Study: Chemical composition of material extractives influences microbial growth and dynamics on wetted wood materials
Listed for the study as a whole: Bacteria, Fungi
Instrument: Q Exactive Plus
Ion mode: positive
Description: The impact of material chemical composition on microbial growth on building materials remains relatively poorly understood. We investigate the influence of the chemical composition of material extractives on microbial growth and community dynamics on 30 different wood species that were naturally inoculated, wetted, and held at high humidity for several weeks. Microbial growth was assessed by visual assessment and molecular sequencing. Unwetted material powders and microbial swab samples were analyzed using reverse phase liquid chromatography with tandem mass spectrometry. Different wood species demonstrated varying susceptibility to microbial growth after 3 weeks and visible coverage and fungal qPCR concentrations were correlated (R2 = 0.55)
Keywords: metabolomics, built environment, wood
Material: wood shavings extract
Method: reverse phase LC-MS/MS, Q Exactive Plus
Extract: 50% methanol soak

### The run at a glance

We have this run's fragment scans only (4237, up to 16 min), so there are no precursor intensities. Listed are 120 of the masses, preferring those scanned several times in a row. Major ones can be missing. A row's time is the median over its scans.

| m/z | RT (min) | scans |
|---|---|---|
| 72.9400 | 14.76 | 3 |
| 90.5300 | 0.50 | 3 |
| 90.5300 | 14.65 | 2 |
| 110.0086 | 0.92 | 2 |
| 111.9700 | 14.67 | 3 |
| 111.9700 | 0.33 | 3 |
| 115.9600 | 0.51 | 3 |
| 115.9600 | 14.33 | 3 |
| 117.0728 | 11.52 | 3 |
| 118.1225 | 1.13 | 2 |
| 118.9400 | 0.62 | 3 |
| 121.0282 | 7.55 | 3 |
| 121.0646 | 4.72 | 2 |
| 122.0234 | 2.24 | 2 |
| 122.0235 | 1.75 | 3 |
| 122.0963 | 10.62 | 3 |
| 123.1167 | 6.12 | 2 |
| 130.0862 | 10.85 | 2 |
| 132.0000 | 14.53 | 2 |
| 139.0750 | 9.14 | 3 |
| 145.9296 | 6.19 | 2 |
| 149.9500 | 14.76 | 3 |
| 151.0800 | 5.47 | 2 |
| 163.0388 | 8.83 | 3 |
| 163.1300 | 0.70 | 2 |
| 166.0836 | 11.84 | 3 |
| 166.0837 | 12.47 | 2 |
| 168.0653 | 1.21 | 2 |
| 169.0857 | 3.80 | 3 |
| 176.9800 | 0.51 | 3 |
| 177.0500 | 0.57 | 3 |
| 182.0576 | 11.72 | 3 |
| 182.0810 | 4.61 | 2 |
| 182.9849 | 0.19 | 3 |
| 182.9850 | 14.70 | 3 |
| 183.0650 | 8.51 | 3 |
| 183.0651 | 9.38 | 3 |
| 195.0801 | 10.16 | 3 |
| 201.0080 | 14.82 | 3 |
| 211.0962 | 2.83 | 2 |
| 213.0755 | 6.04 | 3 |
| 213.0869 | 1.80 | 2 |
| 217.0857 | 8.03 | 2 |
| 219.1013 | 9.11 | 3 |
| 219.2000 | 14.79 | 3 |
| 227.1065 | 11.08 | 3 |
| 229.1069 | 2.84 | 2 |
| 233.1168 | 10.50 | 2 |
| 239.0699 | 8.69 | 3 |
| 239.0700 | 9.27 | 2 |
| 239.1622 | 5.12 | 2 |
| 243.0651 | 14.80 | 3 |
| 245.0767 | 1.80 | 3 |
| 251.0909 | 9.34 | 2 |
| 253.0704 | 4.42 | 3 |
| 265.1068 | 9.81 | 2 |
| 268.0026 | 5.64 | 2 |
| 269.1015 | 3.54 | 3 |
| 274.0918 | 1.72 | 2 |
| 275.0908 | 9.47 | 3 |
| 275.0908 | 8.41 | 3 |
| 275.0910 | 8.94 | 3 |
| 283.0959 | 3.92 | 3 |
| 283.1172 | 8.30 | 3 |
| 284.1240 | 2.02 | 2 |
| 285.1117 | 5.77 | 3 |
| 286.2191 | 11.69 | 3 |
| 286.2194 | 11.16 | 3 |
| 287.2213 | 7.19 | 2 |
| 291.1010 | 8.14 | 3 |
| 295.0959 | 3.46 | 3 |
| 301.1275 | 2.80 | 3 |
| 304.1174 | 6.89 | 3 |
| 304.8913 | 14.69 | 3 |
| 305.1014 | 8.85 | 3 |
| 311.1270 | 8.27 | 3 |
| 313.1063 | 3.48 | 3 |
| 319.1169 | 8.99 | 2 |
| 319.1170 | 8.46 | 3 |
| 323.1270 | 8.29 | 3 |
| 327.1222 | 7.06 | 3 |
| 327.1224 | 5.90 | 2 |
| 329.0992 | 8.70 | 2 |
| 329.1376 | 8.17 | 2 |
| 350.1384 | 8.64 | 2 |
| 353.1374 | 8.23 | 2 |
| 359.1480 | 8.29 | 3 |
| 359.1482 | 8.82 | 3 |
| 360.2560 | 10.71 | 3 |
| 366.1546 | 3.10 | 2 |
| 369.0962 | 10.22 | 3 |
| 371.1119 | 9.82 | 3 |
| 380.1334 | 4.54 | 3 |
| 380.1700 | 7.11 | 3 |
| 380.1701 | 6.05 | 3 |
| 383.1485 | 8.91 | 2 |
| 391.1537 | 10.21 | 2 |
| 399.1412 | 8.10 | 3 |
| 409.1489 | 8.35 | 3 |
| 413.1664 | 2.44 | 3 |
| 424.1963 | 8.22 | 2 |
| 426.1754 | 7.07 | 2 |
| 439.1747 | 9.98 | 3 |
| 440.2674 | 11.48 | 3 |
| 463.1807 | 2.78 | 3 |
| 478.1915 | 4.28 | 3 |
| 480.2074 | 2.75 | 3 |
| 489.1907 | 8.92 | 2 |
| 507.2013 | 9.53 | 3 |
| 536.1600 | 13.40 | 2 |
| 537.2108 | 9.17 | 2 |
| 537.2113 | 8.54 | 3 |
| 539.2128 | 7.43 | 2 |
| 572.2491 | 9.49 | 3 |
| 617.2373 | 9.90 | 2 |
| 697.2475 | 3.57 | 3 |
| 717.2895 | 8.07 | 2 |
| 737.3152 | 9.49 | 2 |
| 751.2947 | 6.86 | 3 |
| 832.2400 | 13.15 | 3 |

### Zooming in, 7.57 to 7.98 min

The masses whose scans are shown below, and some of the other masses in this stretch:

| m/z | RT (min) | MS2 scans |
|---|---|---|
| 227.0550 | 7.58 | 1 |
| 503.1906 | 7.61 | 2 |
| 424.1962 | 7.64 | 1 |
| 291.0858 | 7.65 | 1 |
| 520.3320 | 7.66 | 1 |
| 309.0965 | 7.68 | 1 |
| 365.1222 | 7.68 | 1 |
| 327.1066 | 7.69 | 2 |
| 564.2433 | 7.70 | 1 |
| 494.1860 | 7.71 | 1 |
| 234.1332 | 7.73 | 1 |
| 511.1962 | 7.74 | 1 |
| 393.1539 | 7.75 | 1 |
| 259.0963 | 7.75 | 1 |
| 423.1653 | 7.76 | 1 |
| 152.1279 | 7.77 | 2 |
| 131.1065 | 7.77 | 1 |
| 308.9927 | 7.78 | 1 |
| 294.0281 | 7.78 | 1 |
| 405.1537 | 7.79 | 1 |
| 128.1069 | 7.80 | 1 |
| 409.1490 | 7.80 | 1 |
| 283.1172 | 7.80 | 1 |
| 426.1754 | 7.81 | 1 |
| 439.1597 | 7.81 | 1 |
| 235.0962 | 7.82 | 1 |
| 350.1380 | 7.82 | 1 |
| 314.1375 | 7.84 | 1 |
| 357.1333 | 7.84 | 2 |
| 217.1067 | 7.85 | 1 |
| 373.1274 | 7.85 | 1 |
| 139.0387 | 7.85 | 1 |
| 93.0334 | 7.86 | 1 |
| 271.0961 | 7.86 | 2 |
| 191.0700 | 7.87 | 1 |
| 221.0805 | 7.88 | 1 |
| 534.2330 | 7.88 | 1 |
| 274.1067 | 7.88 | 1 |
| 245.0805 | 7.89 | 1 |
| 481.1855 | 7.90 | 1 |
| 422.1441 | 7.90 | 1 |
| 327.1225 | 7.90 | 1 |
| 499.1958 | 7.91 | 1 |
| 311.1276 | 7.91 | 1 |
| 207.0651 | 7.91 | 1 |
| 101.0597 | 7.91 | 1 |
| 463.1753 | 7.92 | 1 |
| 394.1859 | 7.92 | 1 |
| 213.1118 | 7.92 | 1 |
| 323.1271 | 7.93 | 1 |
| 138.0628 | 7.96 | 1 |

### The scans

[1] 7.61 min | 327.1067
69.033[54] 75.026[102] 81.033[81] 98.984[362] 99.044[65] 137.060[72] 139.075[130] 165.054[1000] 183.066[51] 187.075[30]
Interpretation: The ion is C15H19O8+. Confidence 1.00.
Peaks: 69.033 C4H5O+; 81.033 C5H5O+; 99.044 C5H7O2+; 137.060 C8H9O2+; 139.075 C8H11O2+; 165.054 C9H9O3+; 183.066 C9H11O4+

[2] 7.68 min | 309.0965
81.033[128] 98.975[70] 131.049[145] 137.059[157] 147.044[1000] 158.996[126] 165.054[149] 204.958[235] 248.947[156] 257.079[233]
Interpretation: Ion C15H17O7+, likely [M+H]+ of C15H16O7; structure open. Confidence 0.71.
Peaks: 81.033 C5H5O+; 131.049 C9H7O+; 137.059 C8H9O2+; 147.044 C9H7O2+; 165.054 C9H9O3+

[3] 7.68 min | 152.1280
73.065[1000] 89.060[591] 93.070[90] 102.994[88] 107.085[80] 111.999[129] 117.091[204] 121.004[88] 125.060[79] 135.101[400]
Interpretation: Ion C6H18NO3+, likely [M+NH4]+ of C6H14O3; structure open. Confidence 0.99. Likely class: Organooxygen compounds.
Structure candidates for C6H14O3 [M+NH4]+, most likely first: 2-(2-Ethoxyethoxy)ethanol, CCOCCOCCO (63%); other (37%)
Peaks: 73.065 C4H9O+; 89.060 C4H9O2+; 117.091 C6H13O2+; 135.101 C6H15O3+

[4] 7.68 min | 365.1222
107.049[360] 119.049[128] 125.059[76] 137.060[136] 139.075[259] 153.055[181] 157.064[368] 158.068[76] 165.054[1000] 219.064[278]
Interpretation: Ion formula probably C18H21O8+. Confidence 0.83.
Peaks: 107.049 C7H7O+; 119.049 C8H7O+; 125.059 C7H9O2+; 137.060 C8H9O2+; 139.075 C8H11O2+; 153.055 C8H9O3+; 157.064 C11H9O+; 165.054 C9H9O3+; 219.064 C12H11O4+

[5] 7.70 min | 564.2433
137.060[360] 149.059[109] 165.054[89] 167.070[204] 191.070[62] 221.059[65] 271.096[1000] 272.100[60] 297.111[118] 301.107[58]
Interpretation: Ion C28H38NO11+, likely [M+NH4]+ of C28H34O11; structure open. Confidence 0.96.
Peaks: 137.060 C8H9O2+; 149.059 C9H9O2+; 165.054 C9H9O3+; 167.070 C9H11O3+; 191.070 C11H11O3+; 221.059 C15H9O2+; 271.096 C16H15O4+; 297.111 C18H17O4+; 301.107 C17H17O5+

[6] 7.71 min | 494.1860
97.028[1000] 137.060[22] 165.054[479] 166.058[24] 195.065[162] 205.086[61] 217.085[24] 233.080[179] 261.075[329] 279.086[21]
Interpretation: Ion C20H32NO13+, likely [M+NH4]+ of C20H28O13; structure open. A better scan would help confirm this. Confidence 0.88.
Peaks: 97.028 C5H5O2+; 165.054 C9H9O3+; 195.065 C10H11O4+; 205.086 C12H13O3+; 233.080 C13H13O4+; 261.075 C14H13O5+

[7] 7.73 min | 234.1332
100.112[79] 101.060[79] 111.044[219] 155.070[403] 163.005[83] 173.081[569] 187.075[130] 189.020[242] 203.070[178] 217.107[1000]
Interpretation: Tentatively Lactone G (AA-DEG), O=C1CCCCC(=O)OCCOCCO1 (C10H16O5, [M+NH4]+). Confidence 0.52.
Structure candidates for C10H16O5 [M+NH4]+, most likely first: Lactone G (AA-DEG), O=C1CCCCC(=O)OCCOCCO1 (52%); other (48%)
Peaks: 101.060 C5H9O2+; 111.044 C6H7O2+; 155.070 C8H11O3+; 173.081 C8H13O4+; 217.107 C10H17O5+

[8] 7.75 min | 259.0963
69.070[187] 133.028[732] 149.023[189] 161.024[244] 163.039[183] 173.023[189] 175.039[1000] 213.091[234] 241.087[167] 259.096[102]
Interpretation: The ion is C15H15O4+. Confidence 1.00.
Peaks: 69.070 C5H9+; 133.028 C8H5O2+; 149.023 C8H5O3+; 161.024 C9H5O3+; 163.039 C9H7O3+; 175.039 C10H7O3+; 213.091 C14H13O2+; 241.087 C15H13O3+; 259.096 C15H15O4+ (precursor)

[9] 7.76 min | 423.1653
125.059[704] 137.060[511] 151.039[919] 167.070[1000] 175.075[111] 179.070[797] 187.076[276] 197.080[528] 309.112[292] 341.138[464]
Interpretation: The ion is C21H27O9+. Confidence 0.99.
Peaks: 125.059 C7H9O2+; 137.060 C8H9O2+; 151.039 C8H7O3+; 167.070 C9H11O3+; 175.075 C11H11O2+; 179.070 C10H11O3+; 187.076 C12H11O2+; 197.080 C10H13O4+; 309.112 C19H17O4+; 341.138 C20H21O5+

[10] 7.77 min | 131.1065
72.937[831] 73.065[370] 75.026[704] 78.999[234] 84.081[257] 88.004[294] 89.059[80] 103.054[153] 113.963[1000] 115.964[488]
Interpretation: Small ions: 89.059 C4H9O2+, 84.081 C5H10N+. Often a marker: 84.081 (lysine or pipecolate immonium); isomers are possible.

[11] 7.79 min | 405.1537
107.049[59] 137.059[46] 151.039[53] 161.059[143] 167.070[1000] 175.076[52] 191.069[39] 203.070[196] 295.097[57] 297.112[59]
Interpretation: The ion is C21H25O8+. Confidence 1.00.
Peaks: 107.049 C7H7O+; 137.059 C8H9O2+; 151.039 C8H7O3+; 161.059 C10H9O2+; 167.070 C9H11O3+; 175.076 C11H11O2+; 203.070 C12H11O3+; 295.097 C18H15O4+; 297.112 C18H17O4+

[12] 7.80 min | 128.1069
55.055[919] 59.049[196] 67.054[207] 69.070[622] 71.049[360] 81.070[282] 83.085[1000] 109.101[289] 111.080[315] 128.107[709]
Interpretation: The ion is C7H14NO+. Confidence 0.99.
Peaks: 55.055 C4H7+; 59.049 C3H7O+; 67.054 C5H7+; 69.070 C5H9+; 71.049 C4H7O+; 81.070 C6H9+; 83.085 C6H11+; 111.080 C7H11O+; 128.107 C7H14NO+ (precursor)

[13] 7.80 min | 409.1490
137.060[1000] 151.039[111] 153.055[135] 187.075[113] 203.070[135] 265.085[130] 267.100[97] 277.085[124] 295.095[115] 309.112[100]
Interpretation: Ion C20H25O9+, likely [M+H]+ of C20H24O9; structure open. Confidence 0.97.
Peaks: 137.060 C8H9O2+; 151.039 C8H7O3+; 153.055 C8H9O3+; 187.075 C12H11O2+; 203.070 C12H11O3+; 265.085 C17H13O3+; 267.100 C17H15O3+; 277.085 C18H13O3+; 295.095 C18H15O4+; 309.112 C19H17O4+

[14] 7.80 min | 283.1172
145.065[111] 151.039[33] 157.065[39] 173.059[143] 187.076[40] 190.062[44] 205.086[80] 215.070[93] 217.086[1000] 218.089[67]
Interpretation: Ion C14H19O6+, likely [M+H]+ of C14H18O6; structure open. Confidence 0.89.
Peaks: 145.065 C10H9O+; 173.059 C11H9O2+; 187.076 C12H11O2+; 205.086 C12H13O3+; 215.070 C13H11O3+; 217.086 C13H13O3+

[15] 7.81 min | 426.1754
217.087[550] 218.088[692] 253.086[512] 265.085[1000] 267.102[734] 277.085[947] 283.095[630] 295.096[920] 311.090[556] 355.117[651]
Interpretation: Appears at about the same time as scan 13, and together they fit one molecule, C20H24O9, as [M+H]+ there and [M+NH4]+ here. The ion is then C20H28NO9+.
Peaks: 217.087 C13H13O3+; 265.085 C17H13O3+; 267.102 C17H15O3+; 277.085 C18H13O3+; 283.095 C17H15O4+; 295.096 C18H15O4+; 311.090 C18H15O5+; 355.117 C20H19O6+

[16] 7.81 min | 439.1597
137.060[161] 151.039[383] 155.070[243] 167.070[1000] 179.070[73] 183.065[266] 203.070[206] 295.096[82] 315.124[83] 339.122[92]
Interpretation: Tentative formulas, best first: C21H27O10+, score 0.38.

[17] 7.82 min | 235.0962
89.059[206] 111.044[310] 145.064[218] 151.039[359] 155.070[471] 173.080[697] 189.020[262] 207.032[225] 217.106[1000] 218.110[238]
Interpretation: Ion C13H15O4+, likely [M+H]+ of C13H14O4; structure open.

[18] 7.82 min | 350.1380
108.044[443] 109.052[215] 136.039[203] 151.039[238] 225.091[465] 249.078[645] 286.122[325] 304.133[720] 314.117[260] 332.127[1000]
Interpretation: Ion formula probably C21H20NO4+. Confidence 0.83.
Peaks: 108.044 C6H6NO+; 136.039 C7H6NO2+; 151.039 C8H7O3+; 225.091 C15H13O2+; 286.122 C20H16NO+; 304.133 C20H18NO2+; 314.117 C21H16NO2+; 332.127 C21H18NO3+

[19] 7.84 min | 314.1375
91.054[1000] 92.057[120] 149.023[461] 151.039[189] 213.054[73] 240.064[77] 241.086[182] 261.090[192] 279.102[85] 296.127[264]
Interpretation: The ion is C18H20NO4+. Confidence 0.95.
Peaks: 91.054 C7H7+; 149.023 C8H5O3+; 151.039 C8H7O3+; 213.054 C13H9O3+; 240.064 C14H10NO3+; 241.086 C15H13O3+; 261.090 C18H13O2+; 279.102 C18H15O3+; 296.127 C18H18NO3+

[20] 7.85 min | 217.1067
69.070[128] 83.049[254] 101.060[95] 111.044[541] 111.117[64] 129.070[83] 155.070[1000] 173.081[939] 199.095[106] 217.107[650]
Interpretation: The ion is C10H17O5+. Confidence 0.99.
Peaks: 69.070 C5H9+; 83.049 C5H7O+; 101.060 C5H9O2+; 111.044 C6H7O2+; 111.117 C8H15+; 155.070 C8H11O3+; 173.081 C8H13O4+; 199.095 C10H15O4+; 217.107 C10H17O5+ (precursor)

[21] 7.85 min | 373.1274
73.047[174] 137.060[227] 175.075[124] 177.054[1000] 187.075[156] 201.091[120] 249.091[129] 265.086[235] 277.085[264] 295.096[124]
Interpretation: Ion formula probably C20H21O7+. Confidence 0.57.
Peaks: 137.060 C8H9O2+; 175.075 C11H11O2+; 177.054 C10H9O3+; 187.075 C12H11O2+; 201.091 C13H13O2+; 249.091 C17H13O2+; 265.086 C17H13O3+; 277.085 C18H13O3+; 295.096 C18H15O4+

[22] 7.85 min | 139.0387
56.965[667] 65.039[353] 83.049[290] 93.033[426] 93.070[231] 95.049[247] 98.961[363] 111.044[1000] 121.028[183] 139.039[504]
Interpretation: The ion is C7H7O3+. Confidence 1.00.
Peaks: 65.039 C5H5+; 83.049 C5H7O+; 93.033 C6H5O+; 95.049 C6H7O+; 111.044 C6H7O2+; 121.028 C7H5O2+; 139.039 C7H7O3+ (precursor)

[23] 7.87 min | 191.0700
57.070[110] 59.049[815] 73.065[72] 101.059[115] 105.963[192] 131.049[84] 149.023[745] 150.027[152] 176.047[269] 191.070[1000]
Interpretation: The ion is C11H11O3+. Confidence 0.97.
Peaks: 59.049 C3H7O+; 131.049 C9H7O+; 149.023 C8H5O3+; 191.070 C11H11O3+ (precursor)

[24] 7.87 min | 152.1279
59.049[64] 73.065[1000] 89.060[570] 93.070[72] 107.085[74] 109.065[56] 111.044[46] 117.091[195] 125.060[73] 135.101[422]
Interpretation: Tentatively 2-(2-Ethoxyethoxy)ethanol, CCOCCOCCO (C6H14O3, [M+NH4]+). Confidence 0.50. Likely class: Organooxygen compounds.
Structure candidates for C6H14O3 [M+NH4]+, most likely first: 2-(2-Ethoxyethoxy)ethanol, CCOCCOCCO (50%); other (50%)
Peaks: 59.049 C3H7O+; 73.065 C4H9O+; 89.060 C4H9O2+; 117.091 C6H13O2+; 135.101 C6H15O3+

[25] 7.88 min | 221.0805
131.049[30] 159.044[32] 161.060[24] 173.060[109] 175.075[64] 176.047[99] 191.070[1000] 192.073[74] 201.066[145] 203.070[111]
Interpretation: The ion is C12H13O4+. Confidence 1.00.
Peaks: 173.060 C11H9O2+; 175.075 C11H11O2+; 191.070 C11H11O3+; 203.070 C12H11O3+

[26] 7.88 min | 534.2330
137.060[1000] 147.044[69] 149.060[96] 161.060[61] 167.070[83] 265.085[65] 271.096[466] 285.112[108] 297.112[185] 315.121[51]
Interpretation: Ion C27H36NO10+, likely [M+NH4]+ of C27H32O10; structure open. Confidence 0.98. Likely class: Dibenzylbutane lignans.
Structure candidates for C27H32O10 [M+NH4]+, most likely first: COc1cc(C(O)C(CO)Oc2ccc(C(O)C(CO)c3ccc(O)c(OC)c3)cc2OC)ccc1O (44%); COc1cc(C(O)C(CO)Oc2ccc(C(O)C(CO)Oc3ccccc3OC)cc2OC)ccc1O (6%); other (50%)
Peaks: 137.060 C8H9O2+; 147.044 C9H7O2+; 149.060 C9H9O2+; 161.060 C10H9O2+; 167.070 C9H11O3+; 265.085 C17H13O3+; 271.096 C16H15O4+; 285.112 C17H17O4+; 297.112 C18H17O4+; 315.121 C18H19O5+

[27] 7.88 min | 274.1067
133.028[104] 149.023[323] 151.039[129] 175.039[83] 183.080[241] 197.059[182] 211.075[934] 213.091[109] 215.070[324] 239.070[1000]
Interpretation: Ion C15H16NO4+, likely [M+NH4]+ of C15H12O4; structure open. Confidence 0.92.
Peaks: 133.028 C8H5O2+; 149.023 C8H5O3+; 151.039 C8H7O3+; 175.039 C10H7O3+; 183.080 C13H11O+; 197.059 C13H9O2+; 211.075 C14H11O2+; 213.091 C14H13O2+; 215.070 C13H11O3+; 239.070 C15H11O3+

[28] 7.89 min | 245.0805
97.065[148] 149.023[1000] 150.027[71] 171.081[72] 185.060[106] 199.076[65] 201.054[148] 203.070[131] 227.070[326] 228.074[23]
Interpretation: Ion C14H13O4+, likely [M+H]+ of C14H12O4; structure open. Confidence 0.74.
Peaks: 97.065 C6H9O+; 149.023 C8H5O3+; 171.081 C12H11O+; 185.060 C12H9O2+; 199.076 C13H11O2+; 201.054 C12H9O3+; 203.070 C12H11O3+; 227.070 C14H11O3+

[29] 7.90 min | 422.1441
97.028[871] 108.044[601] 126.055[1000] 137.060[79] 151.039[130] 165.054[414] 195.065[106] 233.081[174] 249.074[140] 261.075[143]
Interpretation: Ion formula probably C20H24NO9+. Confidence 0.54.
Peaks: 97.028 C5H5O2+; 108.044 C6H6NO+; 126.055 C6H8NO2+; 137.060 C8H9O2+; 151.039 C8H7O3+; 165.054 C9H9O3+; 195.065 C10H11O4+; 233.081 C13H13O4+; 249.074 C13H13O5+; 261.075 C14H13O5+

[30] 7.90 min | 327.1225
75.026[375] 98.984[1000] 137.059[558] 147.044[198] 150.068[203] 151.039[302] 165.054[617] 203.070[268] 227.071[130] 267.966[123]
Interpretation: Ion formula probably C19H19O5+. Confidence 0.57.
Peaks: 137.059 C8H9O2+; 147.044 C9H7O2+; 151.039 C8H7O3+; 165.054 C9H9O3+; 203.070 C12H11O3+; 227.071 C14H11O3+

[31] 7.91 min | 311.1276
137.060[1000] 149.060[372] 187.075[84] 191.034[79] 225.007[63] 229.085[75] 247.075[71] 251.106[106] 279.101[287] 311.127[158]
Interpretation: The ion is C19H19O4+. Confidence 0.99.
Peaks: 137.060 C8H9O2+; 149.060 C9H9O2+; 187.075 C12H11O2+; 191.034 C10H7O4+; 229.085 C14H13O3+; 247.075 C17H11O2+; 251.106 C17H15O2+; 279.101 C18H15O3+; 311.127 C19H19O4+ (precursor)

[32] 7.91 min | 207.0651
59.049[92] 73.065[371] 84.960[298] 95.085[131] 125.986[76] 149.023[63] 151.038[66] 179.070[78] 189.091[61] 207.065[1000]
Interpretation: The ion is C11H11O4+.

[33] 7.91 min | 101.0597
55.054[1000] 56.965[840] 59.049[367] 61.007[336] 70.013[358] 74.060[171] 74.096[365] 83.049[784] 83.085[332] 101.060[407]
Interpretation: The ion is C5H9O2+. Possibly formed in the source.

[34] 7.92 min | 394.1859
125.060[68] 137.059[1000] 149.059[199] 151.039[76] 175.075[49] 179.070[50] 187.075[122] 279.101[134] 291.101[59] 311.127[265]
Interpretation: Ion formula probably C20H28NO7+. Confidence 0.80.
Peaks: 125.060 C7H9O2+; 137.059 C8H9O2+; 149.059 C9H9O2+; 151.039 C8H7O3+; 175.075 C11H11O2+; 179.070 C10H11O3+; 187.075 C12H11O2+; 279.101 C18H15O3+; 291.101 C19H15O3+; 311.127 C19H19O4+

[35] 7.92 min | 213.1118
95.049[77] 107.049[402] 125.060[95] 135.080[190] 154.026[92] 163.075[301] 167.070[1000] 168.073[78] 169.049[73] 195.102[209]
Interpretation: The ion is C11H17O4+. Confidence 1.00. Likely class: Phenols.
Peaks: 95.049 C6H7O+; 107.049 C7H7O+; 125.060 C7H9O2+; 135.080 C9H11O+; 163.075 C10H11O2+; 167.070 C9H11O3+; 169.049 C8H9O4+; 195.102 C11H15O3+

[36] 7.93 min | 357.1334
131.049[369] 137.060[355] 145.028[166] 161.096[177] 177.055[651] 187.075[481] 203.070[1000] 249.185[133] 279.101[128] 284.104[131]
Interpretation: The ion is C20H21O6+. Confidence 1.00.
Peaks: 131.049 C9H7O+; 137.060 C8H9O2+; 145.028 C9H5O2+; 161.096 C11H13O+; 177.055 C10H9O3+; 187.075 C12H11O2+; 203.070 C12H11O3+; 279.101 C18H15O3+

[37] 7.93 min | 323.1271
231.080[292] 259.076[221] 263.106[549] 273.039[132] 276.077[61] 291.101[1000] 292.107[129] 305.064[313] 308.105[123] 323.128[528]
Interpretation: The ion is C20H19O4+. Confidence 1.00.
Peaks: 231.080 C17H11O+; 259.076 C18H11O2+; 263.106 C18H15O2+; 291.101 C19H15O3+; 323.128 C20H19O4+ (precursor)

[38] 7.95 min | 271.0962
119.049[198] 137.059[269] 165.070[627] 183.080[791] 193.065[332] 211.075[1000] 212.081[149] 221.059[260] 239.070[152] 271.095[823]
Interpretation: The ion is C16H15O4+. Confidence 1.00. Likely class: Stilbenes.
Peaks: 119.049 C8H7O+; 137.059 C8H9O2+; 165.070 C13H9+; 183.080 C13H11O+; 193.065 C14H9O+; 211.075 C14H11O2+; 221.059 C15H9O2+; 239.070 C15H11O3+; 271.095 C16H15O4+ (precursor)

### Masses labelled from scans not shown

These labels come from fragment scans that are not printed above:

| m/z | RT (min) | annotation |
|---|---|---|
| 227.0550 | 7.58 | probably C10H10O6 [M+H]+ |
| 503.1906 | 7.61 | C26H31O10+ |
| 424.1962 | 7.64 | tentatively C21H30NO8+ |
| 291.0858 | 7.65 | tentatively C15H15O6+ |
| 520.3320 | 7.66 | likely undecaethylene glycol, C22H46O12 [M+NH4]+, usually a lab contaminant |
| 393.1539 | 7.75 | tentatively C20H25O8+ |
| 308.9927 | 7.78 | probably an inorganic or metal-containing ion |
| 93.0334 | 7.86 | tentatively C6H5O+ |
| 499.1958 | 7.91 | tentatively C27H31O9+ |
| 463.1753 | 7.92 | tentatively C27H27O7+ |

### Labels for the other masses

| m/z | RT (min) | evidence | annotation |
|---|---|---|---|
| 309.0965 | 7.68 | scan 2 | probably C15H16O7 [M+H]+ |
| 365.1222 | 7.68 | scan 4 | tentatively C18H21O8+ |
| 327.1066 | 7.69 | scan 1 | C15H19O8+ |
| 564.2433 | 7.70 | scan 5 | probably C28H34O11 [M+NH4]+ |
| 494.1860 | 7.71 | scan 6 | probably C20H28O13 [M+NH4]+ |
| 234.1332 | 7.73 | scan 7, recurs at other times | tentatively Lactone G (AA-DEG), C10H16O5 [M+NH4]+, usually a lab contaminant (perhaps background, or a peak's tail) |
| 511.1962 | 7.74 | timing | probably [M+H-2H2O]+ of the molecule that gives 564.2433 (C28H34O11) |
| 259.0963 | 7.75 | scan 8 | C15H15O4+ |
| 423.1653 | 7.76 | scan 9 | C21H27O9+ |
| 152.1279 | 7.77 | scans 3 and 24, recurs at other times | tentatively 2-(2-Ethoxyethoxy)ethanol, C6H14O3 [M+NH4]+, usually a lab contaminant (perhaps background, or a peak's tail) |
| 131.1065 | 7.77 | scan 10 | no label |
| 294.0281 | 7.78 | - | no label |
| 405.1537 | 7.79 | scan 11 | C21H25O8+ |
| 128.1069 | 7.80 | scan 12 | C7H14NO+ |
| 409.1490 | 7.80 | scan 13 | probably C20H24O9 [M+H]+ |
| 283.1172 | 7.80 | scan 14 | probably C14H18O6 [M+H]+ |
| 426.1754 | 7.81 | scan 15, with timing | probably [M+NH4]+ of the molecule that gives 409.1490 (C20H24O9) |
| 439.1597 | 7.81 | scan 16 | no label |
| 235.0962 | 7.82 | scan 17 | probably C13H14O4 [M+H]+ |
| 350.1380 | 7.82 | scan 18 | tentatively C21H20NO4+ |
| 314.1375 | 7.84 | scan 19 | C18H20NO4+ |
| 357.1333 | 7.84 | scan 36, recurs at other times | C20H21O6+ (perhaps background, or a peak's tail) |
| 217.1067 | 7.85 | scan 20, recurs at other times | C10H17O5+ (perhaps background, or a peak's tail) |
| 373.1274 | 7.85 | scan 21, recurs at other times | tentatively C20H21O7+ (perhaps background, or a peak's tail) |
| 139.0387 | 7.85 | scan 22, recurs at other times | C7H7O3+ (perhaps background, or a peak's tail) |
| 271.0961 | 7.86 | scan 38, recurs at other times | C16H15O4+ (perhaps background, or a peak's tail) |
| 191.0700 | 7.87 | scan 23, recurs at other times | C11H11O3+ (perhaps background, or a peak's tail) |
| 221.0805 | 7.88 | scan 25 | C12H13O4+ |
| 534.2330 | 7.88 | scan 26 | probably C27H32O10 [M+NH4]+ |
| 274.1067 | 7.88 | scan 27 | probably C15H12O4 [M+NH4]+ |
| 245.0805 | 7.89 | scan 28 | probably C14H12O4 [M+H]+ |
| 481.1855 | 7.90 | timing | probably [M+H-2H2O]+ of the molecule that gives 534.2330 (C27H32O10) |
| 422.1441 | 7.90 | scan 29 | tentatively C20H24NO9+ |
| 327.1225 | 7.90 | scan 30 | tentatively C19H19O5+ |
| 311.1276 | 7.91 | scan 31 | C19H19O4+ |
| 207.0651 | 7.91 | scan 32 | probably C11H11O4+ |
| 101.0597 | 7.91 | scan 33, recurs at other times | probably C5H9O2+ (perhaps background, or a peak's tail) |
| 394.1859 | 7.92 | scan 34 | tentatively C20H28NO7+ |
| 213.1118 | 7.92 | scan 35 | C11H17O4+ |
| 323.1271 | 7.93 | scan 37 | C20H19O4+ |
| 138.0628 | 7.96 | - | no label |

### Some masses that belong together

- At 7.70 min, 2 masses probably come from one molecule, C28H34O11: 564.2433 [M+NH4]+ and 511.1962 [M+H-2H2O]+.
- At 7.80 min, 2 masses probably come from one molecule, C20H24O9: 409.1490 [M+H]+ and 426.1754 [M+NH4]+.
- At 7.88 min, 2 masses probably come from one molecule, C27H32O10: 534.2330 [M+NH4]+ and 481.1855 [M+H-2H2O]+.